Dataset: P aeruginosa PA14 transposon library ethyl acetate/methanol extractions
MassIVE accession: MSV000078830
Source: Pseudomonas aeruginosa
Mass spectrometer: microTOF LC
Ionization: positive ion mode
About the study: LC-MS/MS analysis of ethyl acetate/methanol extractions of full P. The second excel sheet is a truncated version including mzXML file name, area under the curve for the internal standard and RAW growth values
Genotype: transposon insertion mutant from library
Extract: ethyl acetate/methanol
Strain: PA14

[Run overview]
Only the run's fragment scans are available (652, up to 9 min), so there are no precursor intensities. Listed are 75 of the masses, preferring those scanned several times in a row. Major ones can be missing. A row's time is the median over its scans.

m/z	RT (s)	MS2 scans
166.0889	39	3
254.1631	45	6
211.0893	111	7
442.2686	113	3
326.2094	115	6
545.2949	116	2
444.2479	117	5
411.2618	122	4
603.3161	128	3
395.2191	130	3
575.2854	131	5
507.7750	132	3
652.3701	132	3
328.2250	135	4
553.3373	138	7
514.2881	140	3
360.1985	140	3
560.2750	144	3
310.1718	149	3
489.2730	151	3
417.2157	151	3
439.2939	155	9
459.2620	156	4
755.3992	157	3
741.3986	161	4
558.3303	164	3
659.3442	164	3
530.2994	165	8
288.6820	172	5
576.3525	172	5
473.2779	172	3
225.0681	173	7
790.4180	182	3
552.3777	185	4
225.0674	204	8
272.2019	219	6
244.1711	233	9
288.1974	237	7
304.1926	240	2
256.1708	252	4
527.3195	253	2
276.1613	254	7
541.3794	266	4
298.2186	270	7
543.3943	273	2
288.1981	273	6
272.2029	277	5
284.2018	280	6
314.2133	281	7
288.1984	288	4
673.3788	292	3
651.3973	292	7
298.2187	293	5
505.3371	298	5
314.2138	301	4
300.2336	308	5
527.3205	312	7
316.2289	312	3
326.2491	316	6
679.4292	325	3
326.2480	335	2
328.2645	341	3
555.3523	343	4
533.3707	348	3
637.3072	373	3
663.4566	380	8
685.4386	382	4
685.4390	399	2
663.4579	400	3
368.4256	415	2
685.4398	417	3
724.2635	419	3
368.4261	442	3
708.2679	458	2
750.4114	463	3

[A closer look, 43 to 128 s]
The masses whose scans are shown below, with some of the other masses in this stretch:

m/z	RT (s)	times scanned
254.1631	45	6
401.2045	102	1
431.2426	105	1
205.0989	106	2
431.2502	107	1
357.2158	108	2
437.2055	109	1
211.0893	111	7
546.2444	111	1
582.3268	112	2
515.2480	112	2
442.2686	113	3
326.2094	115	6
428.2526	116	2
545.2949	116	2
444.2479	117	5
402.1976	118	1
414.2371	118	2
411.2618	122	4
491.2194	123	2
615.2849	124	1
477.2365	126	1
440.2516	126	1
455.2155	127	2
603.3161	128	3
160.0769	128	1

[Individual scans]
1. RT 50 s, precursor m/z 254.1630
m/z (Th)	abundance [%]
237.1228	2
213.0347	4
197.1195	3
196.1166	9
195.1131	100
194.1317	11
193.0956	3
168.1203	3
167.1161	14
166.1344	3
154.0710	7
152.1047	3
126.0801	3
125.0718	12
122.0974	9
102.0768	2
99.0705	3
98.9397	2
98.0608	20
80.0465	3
Tentative composition C11H20N5O2+. A better scan would help confirm this. Estimated probability 0.50.
Assigned peaks: 195.1131 C10H15N2O2+ loss of CH5N3; 154.0710 C5H8N5O+ loss of C6H12O; 125.0718 C6H9N2O+ loss of C5H11N3O; 122.0974 C8H12N+ loss of C3H8N4O2; 98.0608 C5H8NO+ loss of C6H12N4O
Ranked candidates for C11H19N5O2 [M+H]+: Verpacamide A, NC(N)=NCCCC1NC(=O)C2CCCN2C1=O (0.20); other (0.80)

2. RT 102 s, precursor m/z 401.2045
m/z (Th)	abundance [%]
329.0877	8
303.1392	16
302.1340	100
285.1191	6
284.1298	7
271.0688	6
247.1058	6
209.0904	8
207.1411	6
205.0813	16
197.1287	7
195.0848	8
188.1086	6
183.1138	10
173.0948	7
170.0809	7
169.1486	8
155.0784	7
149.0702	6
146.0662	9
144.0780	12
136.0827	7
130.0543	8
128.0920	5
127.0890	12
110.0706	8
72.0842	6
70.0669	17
C17H29N4O7+; most likely C17H28N4O7 as [M+H]+. No structure assigned. A better scan would help confirm this. Estimated probability 0.91.
Assigned peaks: 302.1340 C12H20N3O6+ loss of C5H9NO; 285.1191 C11H17N4O5+ loss of C6H12O2; 271.0688 C9H11N4O6+ loss of C8H18O; 247.1058 C8H15N4O5+ loss of C9H14O2; 205.0813 C7H13N2O5+ loss of C10H16N2O2; 197.1287 C10H17N2O2+; 188.1086 C12H14NO+; 183.1138 C9H15N2O2+; 170.0809 C8H12NO3+; 149.0702 C8H9N2O+; 110.0706 C5H8N3+; 70.0669 C4H8N+
Ranked candidates for C17H28N4O7 [M+H]+: CC(C)C(N)C(=O)N1CCCC1C(=O)NCC(=O)NC(CCC(=O)O)C(=O)O (in silico) (0.18); other (0.82)

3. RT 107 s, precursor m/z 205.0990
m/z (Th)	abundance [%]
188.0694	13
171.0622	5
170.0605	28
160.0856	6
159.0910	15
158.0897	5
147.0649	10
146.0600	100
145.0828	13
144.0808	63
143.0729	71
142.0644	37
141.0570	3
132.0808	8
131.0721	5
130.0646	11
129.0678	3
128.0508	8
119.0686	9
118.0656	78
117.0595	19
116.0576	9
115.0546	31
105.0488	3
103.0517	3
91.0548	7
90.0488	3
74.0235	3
[M+H]+ of C11H12N2O2, probably Tryptophan, NC(Cc1c[nH]c2ccccc12)C(=O)O. Estimated probability 0.71.
Assigned peaks: 188.0694 C11H10NO2+ loss of NH3; 170.0605 C11H8NO+ loss of H2O + NH3; 159.0910 C10H11N2+ tryptophan immonium; 146.0600 C9H8NO+ loss of C2H5NO; 144.0808 C10H10N+ loss of CH3NO2; 142.0644 C10H8N+ loss of CH5NO2; 132.0808 C9H10N+ from *Cc1c[nH]c2ccccc12; 130.0646 C9H8N+ indolylmethyl (quinolinium); 128.0508 C9H6N+ loss of C2H7NO2; 118.0656 C8H8N+ from *c1c[nH]c2ccccc12; 115.0546 C9H7+ loss of C2H6N2O2; 91.0548 C7H7+ loss of C4H6N2O2
Ranked candidates for C11H12N2O2 [M+H]+: Tryptophan, NC(Cc1c[nH]c2ccccc12)C(=O)O (0.71); other (0.29)

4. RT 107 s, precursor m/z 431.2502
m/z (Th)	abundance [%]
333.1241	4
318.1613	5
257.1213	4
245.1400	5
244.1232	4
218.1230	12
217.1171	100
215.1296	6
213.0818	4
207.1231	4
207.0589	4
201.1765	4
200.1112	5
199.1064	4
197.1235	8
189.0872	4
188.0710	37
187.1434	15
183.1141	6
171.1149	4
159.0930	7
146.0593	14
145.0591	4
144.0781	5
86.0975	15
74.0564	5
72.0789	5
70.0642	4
C19H35N4O7+; most likely C19H34N4O7 as [M+H]+. No structure assigned. A better scan would help confirm this. Estimated probability 0.86.
Assigned peaks: 245.1400 C12H21O5+ loss of C7H14N4O2; 217.1171 C9H17N2O4+; 207.0589 C6H11N2O6+; 199.1064 C9H15N2O3+; 197.1235 C5H17N4O4+; 188.0710 C11H10NO2+; 187.1434 C9H19N2O2+; 183.1141 C9H15N2O2+; 171.1149 C13H15+; 159.0930 C10H11N2+; 146.0593 C9H8NO+; 145.0591 C5H9N2O3+; 86.0975 C5H12N+; 72.0789 C4H10N+; 70.0642 C4H8N+

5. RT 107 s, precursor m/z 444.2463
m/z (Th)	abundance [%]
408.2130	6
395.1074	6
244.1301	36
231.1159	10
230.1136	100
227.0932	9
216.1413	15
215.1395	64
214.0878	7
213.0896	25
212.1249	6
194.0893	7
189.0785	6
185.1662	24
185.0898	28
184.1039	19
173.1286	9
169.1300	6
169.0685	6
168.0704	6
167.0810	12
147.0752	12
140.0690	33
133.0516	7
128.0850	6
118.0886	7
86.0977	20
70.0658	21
C19H34N5O7+; most likely C19H33N5O7 as [M+H]+. No structure assigned. Estimated probability 0.87.
Assigned peaks: 244.1301 C10H18N3O4+; 230.1136 C9H16N3O4+; 215.1395 C10H19N2O3+; 214.0878 C13H12NO2+; 212.1249 C6H18N3O5+; 185.1662 C10H21N2O+; 173.1286 C8H17N2O2+; 167.0810 C8H11N2O2+; 147.0752 C5H11N2O3+; 133.0516 C6H5N4+; 86.0977 C5H12N+; 70.0658 C4H8N+
Ranked candidates for C19H33N5O7 [M+H]+: CC(C)C(NC(=O)C1CCCN1C(=O)C(NC(=O)C(N)CCC(N)=O)C(C)O)C(=O)O (in silico) (0.14); CC(C)C(NC(=O)C1CCCN1C(=O)C(CCC(N)=O)NC(=O)C(N)C(C)O)C(=O)O (in silico) (0.03); other (0.83)

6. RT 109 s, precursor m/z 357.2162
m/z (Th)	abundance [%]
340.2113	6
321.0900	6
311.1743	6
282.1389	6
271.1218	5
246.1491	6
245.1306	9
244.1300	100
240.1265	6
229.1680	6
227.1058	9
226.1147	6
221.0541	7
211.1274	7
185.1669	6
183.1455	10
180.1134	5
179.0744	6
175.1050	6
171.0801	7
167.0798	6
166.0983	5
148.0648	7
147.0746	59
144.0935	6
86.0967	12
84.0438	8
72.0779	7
C16H29N4O5+; most likely C16H28N4O5 as [M+H]+. No structure assigned. A better scan would help confirm this. Estimated probability 0.84.
Assigned peaks: 311.1743 C14H23N4O4+ loss of C2H6O; 246.1491 C15H20NO2+; 244.1300 C10H18N3O4+ loss of C6H11NO; 211.1274 C7H19N2O5+ loss of C9H10N2; 185.1669 C10H21N2O+ loss of C6H8N2O4; 180.1134 C9H14N3O+ loss of C7H15NO4; 171.0801 C12H11O+; 167.0798 C8H11N2O2+ loss of C8H18N2O3; 166.0983 C8H12N3O+ loss of C8H17NO4; 147.0746 C5H11N2O3+; 86.0967 C5H12N+; 84.0438 C4H6NO+
Ranked candidates for C16H28N4O5 [M+H]+: Ile-Pro-Gln, CCC(C)C(N)C(=O)N1CCCC1C(=O)NC(CCC(N)=O)C(=O)O (0.10); Leu-Pro-Gln, CC(C)CC(N)C(=O)N1CCCC1C(=O)NC(CCC(N)=O)C(=O)O (0.07); other (0.83)

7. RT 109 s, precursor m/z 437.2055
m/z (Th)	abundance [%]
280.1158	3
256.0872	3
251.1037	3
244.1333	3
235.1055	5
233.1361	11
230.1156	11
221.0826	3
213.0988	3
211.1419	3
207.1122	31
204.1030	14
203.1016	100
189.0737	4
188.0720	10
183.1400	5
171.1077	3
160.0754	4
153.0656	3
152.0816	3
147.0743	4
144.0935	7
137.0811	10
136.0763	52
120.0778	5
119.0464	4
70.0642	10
C20H29N4O7+; most likely C20H28N4O7 as [M+H]+. No structure assigned. A better scan would help confirm this. Estimated probability 0.88.
Assigned peaks: 233.1361 C11H21O5+; 207.1122 C11H15N2O2+; 203.1016 C8H15N2O4+; 188.0720 C11H10NO2+; 183.1400 C11H19O2+; 136.0763 C8H10NO+; 120.0778 C3H10N3O2+; 119.0464 C3H7N2O3+; 70.0642 C4H8N+
Ranked candidates for C20H28N4O7 [M+H]+: CC(NC(=O)C(N)Cc1ccc(O)cc1)C(=O)N1CCCC1C(=O)NC(CO)C(=O)O (in silico) (0.08); CC(N)C(=O)NC(Cc1ccc(O)cc1)C(=O)N1CCCC1C(=O)NC(CO)C(=O)O (in silico) (0.05); other (0.87)

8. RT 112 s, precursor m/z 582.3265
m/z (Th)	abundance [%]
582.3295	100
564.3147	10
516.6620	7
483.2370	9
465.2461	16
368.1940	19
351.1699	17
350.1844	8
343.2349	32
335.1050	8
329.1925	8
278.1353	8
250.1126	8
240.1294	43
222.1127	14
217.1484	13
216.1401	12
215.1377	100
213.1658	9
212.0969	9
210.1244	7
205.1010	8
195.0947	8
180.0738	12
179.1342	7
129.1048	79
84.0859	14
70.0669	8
C26H44N7O8+; most likely C26H43N7O8 as [M+H]+. No structure assigned. A better scan would help confirm this. Estimated probability 0.92.
Assigned peaks: 582.3295 C26H44N7O8+ (precursor); 564.3147 C26H42N7O7+ loss of H2O; 483.2370 C24H31N6O5+; 368.1940 C16H26N5O5+; 351.1699 C16H23N4O5+; 250.1126 C7H16N5O5+; 240.1294 C6H18N5O5+; 222.1127 C12H16NO3+; 215.1377 C10H19N2O3+; 213.1658 C16H21+; 210.1244 C10H16N3O2+; 205.1010 C16H13+; 70.0669 C4H8N+

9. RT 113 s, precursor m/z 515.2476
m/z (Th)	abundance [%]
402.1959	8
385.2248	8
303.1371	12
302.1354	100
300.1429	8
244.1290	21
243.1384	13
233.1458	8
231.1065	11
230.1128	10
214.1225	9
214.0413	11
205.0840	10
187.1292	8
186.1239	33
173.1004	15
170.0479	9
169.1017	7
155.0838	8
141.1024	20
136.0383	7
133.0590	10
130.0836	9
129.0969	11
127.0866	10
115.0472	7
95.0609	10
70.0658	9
C21H35N6O9+; most likely C21H34N6O9 as [M+H]+. No structure assigned. Estimated probability 0.93. Likely class: Carboxylic acids and derivatives. A better scan would help confirm this.
Assigned peaks: 402.1959 C16H28N5O7+ loss of C5H7NO2; 244.1290 C10H18N3O4+; 230.1128 C9H16N3O4+; 214.1225 C14H16NO+; 186.1239 C8H16N3O2+; 169.1017 C13H13+; 155.0838 C12H11+; 141.1024 C7H13N2O+; 136.0383 C7H6NO2+; 127.0866 C6H11N2O+; 95.0609 C5H7N2+; 70.0658 C4H8N+
Ranked candidates for C21H34N6O9 [M+H]+: CC(C)C(NC(=O)C(N)CC(N)=O)C(=O)N1CCCC1C(=O)NCC(=O)NC(CCC(=O)O)C(=O)O (in silico) (0.19); other (0.81)

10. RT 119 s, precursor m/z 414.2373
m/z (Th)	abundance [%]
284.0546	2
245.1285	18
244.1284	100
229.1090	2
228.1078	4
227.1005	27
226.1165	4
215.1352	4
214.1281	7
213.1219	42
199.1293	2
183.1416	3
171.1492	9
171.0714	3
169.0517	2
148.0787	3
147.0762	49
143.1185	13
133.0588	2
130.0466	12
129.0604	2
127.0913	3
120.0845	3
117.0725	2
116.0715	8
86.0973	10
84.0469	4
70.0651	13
C18H32N5O6+; most likely C18H31N5O6 as [M+H]+. No structure assigned. A better scan would help confirm this. Estimated probability 0.77.
Assigned peaks: 244.1284 C10H18N3O4+ loss of C8H14N2O2; 228.1078 C8H14N5O3+ loss of C10H18O3; 171.1492 C9H19N2O+; 147.0762 C5H11N2O3+; 143.1185 C7H15N2O+; 116.0715 C5H10NO2+; 86.0973 C5H12N+; 70.0651 C4H8N+

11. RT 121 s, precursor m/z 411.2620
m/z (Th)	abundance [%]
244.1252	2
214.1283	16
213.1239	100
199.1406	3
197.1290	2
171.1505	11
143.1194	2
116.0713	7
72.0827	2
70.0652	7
Likely CC(C)C(N)C(=O)NC(C(=O)N1CCCC1C(=O)N1CCCC1C(=O)O)C(C)C or a close isomer (C20H34N4O5, [M+H]+). Estimated probability 0.77.
Assigned peaks: 213.1239 C10H17N2O3+ loss of C10H18N2O2; 171.1505 C9H19N2O+; 116.0713 C5H10NO2+; 70.0652 C4H8N+

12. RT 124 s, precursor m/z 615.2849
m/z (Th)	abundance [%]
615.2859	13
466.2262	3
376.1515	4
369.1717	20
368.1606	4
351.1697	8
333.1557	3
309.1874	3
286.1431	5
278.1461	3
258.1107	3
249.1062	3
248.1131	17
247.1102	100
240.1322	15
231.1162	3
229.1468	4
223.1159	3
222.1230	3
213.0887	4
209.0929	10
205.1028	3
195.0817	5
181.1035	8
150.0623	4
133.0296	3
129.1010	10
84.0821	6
C26H43N6O9S+; most likely C26H42N6O9S as [M+H]+. No structure assigned. Estimated probability 0.88. Likely class: Polypeptides. A better scan would help confirm this.
Assigned peaks: 615.2859 C26H43N6O9S+ (precursor); 84.0821 C5H10N+
Ranked candidates for C26H42N6O9S [M+H]+: CSCCC(NC(=O)C1CCCN1C(=O)C(CCC(=O)O)NC(=O)C(CCCCN)NC(=O)C1CCC(=O)N1)C(=O)O (in silico) (0.19); other (0.81)

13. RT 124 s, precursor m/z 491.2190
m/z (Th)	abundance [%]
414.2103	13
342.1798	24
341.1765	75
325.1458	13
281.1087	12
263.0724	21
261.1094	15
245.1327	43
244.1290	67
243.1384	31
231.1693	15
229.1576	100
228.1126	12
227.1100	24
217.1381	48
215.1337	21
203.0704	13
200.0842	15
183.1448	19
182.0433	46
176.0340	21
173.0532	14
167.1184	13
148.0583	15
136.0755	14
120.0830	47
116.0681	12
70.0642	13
C20H35N4O8S+; most likely C20H34N4O8S as [M+H]+. No structure assigned. Estimated probability 0.92. Likely class: Polypeptides. A better scan would help confirm this.
Assigned peaks: 244.1290 C10H18N3O4+; 231.1693 C11H23N2O3+; 229.1576 C16H21O+; 228.1126 C13H14N3O+; 217.1381 C10H21N2OS+; 215.1337 C9H19N4S+; 203.0704 C12H11O3+; 200.0842 C8H14N3OS+; 176.0340 C9H6NO3+; 167.1184 C9H15N2O+; 136.0755 C8H10NO+; 120.0830 C5H14NS+; 70.0642 C4H8N+

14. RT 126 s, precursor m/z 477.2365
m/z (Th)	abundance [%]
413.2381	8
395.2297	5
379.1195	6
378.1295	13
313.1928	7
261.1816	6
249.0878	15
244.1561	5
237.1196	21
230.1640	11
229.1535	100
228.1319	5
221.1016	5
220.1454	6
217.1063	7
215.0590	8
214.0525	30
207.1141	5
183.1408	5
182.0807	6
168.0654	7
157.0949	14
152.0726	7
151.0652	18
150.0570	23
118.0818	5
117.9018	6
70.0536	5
C20H37N4O7S+; most likely C20H36N4O7S as [M+H]+. No structure assigned. A better scan would help confirm this. Estimated probability 0.82.
Assigned peaks: 378.1295 C14H24N3O7S+ loss of C6H13N; 261.1816 C12H25N2O4+; 244.1561 C12H22NO4+; 237.1196 C7H17N4O5+; 230.1640 C14H20N3+; 229.1535 C11H21N2O3+; 228.1319 C10H18N3O3+; 214.0525 C9H12NO3S+; 182.0807 C9H12NO3+; 168.0654 C8H10NO3+
Ranked candidates for C20H36N4O7S [M+H]+: CCC(C)C(NC(=O)C1CCCN1C(=O)C(CCS(C)=O)NC(=O)C(N)C(C)O)C(=O)O (in silico) (0.07); CC(C)CC(NC(=O)C1CCCN1C(=O)C(CCS(C)=O)NC(=O)C(N)C(C)O)C(=O)O (in silico) (0.03); other (0.90)

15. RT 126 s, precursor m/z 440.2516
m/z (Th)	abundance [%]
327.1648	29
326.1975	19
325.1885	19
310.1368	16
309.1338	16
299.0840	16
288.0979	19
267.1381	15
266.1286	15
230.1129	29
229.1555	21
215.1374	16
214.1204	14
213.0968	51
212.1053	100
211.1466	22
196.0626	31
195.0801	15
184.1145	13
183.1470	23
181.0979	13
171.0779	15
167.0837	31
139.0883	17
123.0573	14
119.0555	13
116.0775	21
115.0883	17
C20H34N5O6+; most likely C20H33N5O6 as [M+H]+. No structure assigned. A better scan would help confirm this. Estimated probability 0.91.
Assigned peaks: 327.1648 C14H23N4O5+ loss of C6H11NO; 325.1885 C15H25N4O4+ loss of C5H9NO2; 310.1368 C14H20N3O5+ loss of C6H14N2O; 230.1129 C9H16N3O4+; 229.1555 C11H21N2O3+; 213.0968 C8H13N4O3+; 195.0801 C14H11O+; 181.0979 C9H13N2O2+; 171.0779 C7H11N2O3+; 167.0837 C13H11+; 139.0883 C7H11N2O+; 115.0883 C5H11N2O+
Ranked candidates for C20H33N5O6 [M+H]+: CCC(C)C(N)C(=O)N1CCCC1C(=O)NC(CC(N)=O)C(=O)N1CCCC1C(=O)O (in silico) (0.06); CC(C)CC(N)C(=O)N1CCCC1C(=O)NC(CC(N)=O)C(=O)N1CCCC1C(=O)O (in silico) (0.05); other (0.89)

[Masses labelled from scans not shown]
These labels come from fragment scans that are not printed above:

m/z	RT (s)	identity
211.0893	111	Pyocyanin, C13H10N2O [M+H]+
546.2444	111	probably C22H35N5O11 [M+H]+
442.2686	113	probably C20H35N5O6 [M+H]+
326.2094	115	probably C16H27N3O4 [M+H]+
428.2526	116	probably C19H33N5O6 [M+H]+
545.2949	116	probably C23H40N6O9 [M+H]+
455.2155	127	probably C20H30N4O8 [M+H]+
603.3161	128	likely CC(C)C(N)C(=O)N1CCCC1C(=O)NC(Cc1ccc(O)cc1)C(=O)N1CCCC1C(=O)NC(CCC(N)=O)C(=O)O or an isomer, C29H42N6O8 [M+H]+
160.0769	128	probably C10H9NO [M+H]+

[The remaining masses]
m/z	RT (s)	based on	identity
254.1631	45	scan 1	tentatively C11H20N5O2+
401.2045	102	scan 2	probably C17H28N4O7 [M+H]+
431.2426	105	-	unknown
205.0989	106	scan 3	likely Tryptophan, C11H12N2O2 [M+H]+
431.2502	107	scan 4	probably C19H34N4O7 [M+H]+
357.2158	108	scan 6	probably C16H28N4O5 [M+H]+
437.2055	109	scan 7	probably C20H28N4O7 [M+H]+
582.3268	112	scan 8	probably C26H43N7O8 [M+H]+
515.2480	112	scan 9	probably C21H34N6O9 [M+H]+
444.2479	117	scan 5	probably C19H33N5O7 [M+H]+
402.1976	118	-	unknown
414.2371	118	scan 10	probably C18H31N5O6 [M+H]+
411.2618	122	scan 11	likely CC(C)C(N)C(=O)NC(C(=O)N1CCCC1C(=O)N1CCCC1C(=O)O)C(C)C or an isomer, C20H34N4O5 [M+H]+
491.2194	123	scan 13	probably C20H34N4O8S [M+H]+
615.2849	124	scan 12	probably C26H42N6O9S [M+H]+
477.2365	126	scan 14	probably C20H36N4O7S [M+H]+
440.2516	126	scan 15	probably C20H33N5O6 [M+H]+